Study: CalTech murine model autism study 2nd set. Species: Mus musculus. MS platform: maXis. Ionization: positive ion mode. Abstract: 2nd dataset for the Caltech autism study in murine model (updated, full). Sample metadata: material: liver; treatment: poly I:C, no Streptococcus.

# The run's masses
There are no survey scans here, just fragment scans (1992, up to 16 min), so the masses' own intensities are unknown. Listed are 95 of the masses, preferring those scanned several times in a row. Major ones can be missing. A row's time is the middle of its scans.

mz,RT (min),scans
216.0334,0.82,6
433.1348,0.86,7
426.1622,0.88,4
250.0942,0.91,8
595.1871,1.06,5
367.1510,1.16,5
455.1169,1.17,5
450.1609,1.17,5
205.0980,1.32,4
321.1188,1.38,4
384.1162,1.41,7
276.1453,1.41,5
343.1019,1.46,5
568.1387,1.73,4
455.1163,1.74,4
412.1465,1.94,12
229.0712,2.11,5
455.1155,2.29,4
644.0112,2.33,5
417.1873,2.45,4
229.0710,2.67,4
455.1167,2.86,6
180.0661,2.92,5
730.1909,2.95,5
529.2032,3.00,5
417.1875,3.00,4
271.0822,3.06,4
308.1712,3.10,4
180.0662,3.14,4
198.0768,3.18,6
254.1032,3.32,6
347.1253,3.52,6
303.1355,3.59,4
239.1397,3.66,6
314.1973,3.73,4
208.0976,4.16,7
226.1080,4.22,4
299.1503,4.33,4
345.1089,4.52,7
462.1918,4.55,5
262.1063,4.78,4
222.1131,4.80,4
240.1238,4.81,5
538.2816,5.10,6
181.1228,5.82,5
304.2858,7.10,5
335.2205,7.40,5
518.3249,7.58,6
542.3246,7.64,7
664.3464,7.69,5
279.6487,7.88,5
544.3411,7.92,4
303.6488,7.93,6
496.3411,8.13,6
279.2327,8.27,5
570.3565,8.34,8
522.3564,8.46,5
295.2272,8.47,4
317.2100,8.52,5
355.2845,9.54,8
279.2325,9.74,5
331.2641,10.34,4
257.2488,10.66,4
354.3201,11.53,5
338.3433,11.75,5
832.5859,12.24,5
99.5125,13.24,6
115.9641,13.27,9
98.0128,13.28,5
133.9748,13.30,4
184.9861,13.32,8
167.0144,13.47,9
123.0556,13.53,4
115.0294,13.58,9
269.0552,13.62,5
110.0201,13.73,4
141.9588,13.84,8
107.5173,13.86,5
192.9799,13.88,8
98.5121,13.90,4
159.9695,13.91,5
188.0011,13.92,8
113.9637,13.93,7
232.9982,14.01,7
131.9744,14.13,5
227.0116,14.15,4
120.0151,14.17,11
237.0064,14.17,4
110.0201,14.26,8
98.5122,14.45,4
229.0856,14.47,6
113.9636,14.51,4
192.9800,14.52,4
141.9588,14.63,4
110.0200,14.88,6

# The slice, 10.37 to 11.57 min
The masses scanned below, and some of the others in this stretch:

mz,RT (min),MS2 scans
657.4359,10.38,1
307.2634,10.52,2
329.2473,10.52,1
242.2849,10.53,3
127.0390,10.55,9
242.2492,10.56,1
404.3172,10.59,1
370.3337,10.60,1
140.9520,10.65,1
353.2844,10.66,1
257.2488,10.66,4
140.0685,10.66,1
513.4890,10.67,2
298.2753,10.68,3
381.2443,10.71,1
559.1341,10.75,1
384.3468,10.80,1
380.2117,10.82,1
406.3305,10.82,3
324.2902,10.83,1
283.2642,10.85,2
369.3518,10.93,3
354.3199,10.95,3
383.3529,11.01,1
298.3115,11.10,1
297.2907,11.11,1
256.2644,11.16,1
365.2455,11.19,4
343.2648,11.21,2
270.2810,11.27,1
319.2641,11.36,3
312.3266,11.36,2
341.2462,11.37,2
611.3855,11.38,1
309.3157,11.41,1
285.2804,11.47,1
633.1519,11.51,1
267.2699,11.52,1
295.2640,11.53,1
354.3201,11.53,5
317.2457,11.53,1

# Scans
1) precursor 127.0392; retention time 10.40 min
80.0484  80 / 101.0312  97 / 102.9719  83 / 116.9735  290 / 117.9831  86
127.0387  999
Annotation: Best ion formula, uncertain: C6H7O3+.

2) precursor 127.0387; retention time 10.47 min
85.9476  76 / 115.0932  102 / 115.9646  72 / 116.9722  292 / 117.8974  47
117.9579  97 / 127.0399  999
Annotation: The ion is C6H7O3+. A better scan would help confirm this.

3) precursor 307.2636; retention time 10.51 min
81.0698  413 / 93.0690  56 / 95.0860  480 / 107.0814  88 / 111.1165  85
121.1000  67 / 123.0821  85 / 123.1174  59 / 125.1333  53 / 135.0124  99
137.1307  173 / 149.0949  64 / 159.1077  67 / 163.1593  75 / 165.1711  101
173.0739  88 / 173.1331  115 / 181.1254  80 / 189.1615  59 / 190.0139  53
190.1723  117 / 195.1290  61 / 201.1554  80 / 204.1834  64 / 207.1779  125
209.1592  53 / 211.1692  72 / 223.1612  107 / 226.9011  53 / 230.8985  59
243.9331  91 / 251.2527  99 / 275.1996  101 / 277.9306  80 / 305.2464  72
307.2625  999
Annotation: The ion is C20H35O2+.

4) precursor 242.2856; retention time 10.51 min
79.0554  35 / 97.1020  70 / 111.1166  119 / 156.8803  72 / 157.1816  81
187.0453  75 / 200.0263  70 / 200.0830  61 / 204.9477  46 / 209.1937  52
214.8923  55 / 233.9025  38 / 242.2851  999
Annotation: Best ion formula, uncertain: C16H36N+. A better scan would help confirm this.

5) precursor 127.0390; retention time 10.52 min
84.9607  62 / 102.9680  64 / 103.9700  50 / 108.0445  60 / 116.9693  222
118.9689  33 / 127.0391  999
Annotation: Best ion formula, uncertain: C6H7O3+. A better scan would help confirm this.

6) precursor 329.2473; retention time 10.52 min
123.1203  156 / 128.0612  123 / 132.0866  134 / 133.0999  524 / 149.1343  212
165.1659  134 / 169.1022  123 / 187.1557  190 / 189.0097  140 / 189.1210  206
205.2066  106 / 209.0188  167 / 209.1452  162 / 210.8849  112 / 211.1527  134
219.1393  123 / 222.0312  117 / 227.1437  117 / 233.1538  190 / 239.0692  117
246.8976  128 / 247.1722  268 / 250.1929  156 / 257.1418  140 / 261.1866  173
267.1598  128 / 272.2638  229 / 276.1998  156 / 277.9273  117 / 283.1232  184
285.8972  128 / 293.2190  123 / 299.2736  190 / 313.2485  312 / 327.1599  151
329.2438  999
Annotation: The ion is C20H34NaO2+. This ion alone may not settle the call. Some main peaks are unassigned, so the spectrum may be mixed.

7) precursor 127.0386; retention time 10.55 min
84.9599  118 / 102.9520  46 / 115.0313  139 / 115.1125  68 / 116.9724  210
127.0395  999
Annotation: Best ion formula, uncertain: C6H7O3+. A better scan would help confirm this.

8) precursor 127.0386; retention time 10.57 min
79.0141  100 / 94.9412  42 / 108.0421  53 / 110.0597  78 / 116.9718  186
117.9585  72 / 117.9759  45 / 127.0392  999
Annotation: Best ion formula, uncertain: C6H7O3+. A better scan would help confirm this.

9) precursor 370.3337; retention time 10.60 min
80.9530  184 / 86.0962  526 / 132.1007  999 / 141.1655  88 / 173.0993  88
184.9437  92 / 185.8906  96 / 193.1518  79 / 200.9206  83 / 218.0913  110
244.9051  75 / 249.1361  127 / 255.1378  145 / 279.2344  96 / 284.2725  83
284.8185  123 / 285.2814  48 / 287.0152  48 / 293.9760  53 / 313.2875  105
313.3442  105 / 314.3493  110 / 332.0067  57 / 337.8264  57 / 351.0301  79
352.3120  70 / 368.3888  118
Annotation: Best ion formula, uncertain: C22H44NO3+. A better scan would help confirm this.

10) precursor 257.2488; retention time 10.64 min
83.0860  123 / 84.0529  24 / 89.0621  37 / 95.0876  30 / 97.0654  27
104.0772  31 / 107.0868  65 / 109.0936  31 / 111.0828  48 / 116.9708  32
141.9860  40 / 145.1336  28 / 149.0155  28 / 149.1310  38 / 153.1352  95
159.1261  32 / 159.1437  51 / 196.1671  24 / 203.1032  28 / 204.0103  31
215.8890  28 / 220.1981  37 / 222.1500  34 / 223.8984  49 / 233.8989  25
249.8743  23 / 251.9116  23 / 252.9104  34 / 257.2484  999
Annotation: Best ion formula, uncertain: C16H33O2+.

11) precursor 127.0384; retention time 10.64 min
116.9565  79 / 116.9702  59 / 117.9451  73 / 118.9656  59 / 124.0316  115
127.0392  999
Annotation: Best ion formula, uncertain: C6H7O3+. A better scan would help confirm this.

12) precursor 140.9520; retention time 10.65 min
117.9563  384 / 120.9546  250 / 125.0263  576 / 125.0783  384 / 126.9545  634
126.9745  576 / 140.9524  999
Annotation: Reads as inorganic or metal-containing ion.

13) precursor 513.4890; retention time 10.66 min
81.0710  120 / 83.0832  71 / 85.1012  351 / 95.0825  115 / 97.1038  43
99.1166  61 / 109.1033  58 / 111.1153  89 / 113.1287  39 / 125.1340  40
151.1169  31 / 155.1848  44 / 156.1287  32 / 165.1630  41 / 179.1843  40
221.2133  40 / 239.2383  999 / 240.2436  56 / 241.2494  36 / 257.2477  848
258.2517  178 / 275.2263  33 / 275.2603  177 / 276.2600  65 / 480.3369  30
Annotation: The ion is C32H65O4+.

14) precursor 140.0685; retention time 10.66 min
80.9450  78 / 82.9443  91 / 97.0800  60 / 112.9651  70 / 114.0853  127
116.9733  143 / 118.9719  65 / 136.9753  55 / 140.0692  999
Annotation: Best ion formula, uncertain: C5H11NNaO2+. This ion alone may not settle the call.

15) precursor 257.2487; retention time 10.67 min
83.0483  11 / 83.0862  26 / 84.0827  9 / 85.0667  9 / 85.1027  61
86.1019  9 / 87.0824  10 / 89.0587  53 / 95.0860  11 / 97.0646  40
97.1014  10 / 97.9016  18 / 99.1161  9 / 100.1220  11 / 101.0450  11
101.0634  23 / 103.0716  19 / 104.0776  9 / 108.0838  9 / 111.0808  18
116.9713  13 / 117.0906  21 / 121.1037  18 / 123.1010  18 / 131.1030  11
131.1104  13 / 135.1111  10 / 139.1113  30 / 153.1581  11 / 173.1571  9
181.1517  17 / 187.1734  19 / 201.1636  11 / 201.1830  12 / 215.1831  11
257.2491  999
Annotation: By mass alone: 97.1014 C7H13+, 83.0862 C6H11+. No confident formula. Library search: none.

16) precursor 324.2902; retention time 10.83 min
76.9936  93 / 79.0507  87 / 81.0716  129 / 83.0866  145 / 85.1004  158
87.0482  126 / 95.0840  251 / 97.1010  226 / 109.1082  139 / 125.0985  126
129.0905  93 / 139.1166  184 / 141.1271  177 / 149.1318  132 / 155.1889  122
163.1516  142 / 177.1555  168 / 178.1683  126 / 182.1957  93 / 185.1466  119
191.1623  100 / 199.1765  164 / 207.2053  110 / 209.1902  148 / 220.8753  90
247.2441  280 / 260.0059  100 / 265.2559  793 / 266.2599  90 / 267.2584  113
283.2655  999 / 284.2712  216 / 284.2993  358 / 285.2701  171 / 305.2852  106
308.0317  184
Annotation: The ion is C20H38NO2+. Some main peaks are unassigned, so the spectrum may be mixed.

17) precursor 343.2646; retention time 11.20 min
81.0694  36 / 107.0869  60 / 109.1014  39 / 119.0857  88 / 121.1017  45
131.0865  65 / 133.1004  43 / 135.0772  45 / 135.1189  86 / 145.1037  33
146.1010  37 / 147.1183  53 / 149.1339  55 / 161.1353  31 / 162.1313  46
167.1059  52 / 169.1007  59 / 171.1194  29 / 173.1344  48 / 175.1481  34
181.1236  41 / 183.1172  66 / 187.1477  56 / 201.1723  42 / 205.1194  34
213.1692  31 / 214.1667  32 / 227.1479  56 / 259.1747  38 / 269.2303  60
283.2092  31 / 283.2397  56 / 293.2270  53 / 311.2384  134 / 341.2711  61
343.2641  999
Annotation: Mass differences fit CH4O to 311.2384. The ion is C23H35O2+.

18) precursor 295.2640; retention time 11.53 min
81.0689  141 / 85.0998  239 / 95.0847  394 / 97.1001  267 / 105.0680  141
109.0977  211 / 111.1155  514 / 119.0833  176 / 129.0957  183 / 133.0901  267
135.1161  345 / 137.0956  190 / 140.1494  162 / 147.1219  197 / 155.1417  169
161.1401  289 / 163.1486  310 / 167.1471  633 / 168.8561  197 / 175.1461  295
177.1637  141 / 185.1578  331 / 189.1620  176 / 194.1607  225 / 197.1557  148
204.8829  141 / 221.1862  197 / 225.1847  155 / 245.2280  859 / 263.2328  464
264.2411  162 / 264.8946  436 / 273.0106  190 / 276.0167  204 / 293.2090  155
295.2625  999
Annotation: A weak lead: FA 18:2 methyl ester, C19H34O2, [M+H]+. Some main peaks are unassigned, so the spectrum may be mixed.

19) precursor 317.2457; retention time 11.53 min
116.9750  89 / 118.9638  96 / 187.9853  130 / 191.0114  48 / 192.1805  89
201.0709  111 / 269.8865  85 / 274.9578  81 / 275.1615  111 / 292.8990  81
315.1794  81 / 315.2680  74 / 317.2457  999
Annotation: Appears at about the same time as scan 18, and together they fit one molecule, C19H34O2, as [M+H]+ there and [M+Na]+ here. That would make the ion C19H34NaO2+.

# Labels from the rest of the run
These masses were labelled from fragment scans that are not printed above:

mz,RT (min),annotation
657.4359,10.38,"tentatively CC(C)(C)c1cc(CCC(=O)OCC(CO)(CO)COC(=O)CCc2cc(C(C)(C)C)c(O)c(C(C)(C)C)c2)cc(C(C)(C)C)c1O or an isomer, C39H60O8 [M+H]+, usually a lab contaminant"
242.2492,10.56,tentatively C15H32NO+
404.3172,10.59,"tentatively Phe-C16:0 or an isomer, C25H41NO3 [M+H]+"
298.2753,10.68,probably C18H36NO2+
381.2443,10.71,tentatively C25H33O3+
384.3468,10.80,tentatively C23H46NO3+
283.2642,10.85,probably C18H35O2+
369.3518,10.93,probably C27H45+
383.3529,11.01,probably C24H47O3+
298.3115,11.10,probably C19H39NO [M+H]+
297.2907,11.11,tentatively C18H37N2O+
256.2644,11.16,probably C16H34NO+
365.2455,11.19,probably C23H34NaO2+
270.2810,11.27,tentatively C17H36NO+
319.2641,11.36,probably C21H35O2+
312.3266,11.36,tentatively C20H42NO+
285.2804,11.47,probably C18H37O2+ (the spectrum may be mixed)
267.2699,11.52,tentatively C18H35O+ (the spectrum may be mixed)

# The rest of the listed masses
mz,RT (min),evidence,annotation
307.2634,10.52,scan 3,probably C20H35O2+
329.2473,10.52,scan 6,probably C20H34NaO2+ (the spectrum may be mixed)
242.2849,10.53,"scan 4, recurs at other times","tentatively C16H36N+ (perhaps background, or a peak's tail)"
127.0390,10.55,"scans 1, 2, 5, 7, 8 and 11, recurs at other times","tentatively C6H7O3+ (perhaps background, or a peak's tail)"
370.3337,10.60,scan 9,tentatively C22H44NO3+
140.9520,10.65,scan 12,probably an inorganic or metal-containing ion
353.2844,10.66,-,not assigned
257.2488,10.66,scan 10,tentatively C16H33O2+
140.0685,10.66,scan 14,tentatively C5H11NNaO2+
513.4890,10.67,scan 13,C32H65O4+
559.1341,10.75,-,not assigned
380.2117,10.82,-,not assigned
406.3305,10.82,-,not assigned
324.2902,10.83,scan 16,probably C20H38NO2+ (the spectrum may be mixed)
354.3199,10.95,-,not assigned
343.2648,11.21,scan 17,probably C23H35O2+
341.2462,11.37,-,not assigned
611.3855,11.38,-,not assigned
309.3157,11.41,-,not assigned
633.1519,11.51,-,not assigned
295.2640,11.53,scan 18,"tentatively FA 18:2 methyl ester, C19H34O2 [M+H]+ (the spectrum may be mixed)"
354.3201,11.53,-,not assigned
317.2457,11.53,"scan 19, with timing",probably [M+Na]+ of the molecule that gives 295.2640 (tentatively FA 18:2 methyl ester)

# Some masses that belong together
- At 11.53 min, 2 masses probably come from one molecule, tentatively FA 18:2 methyl ester (C19H34O2): 295.2640 [M+H]+ and 317.2457 [M+Na]+.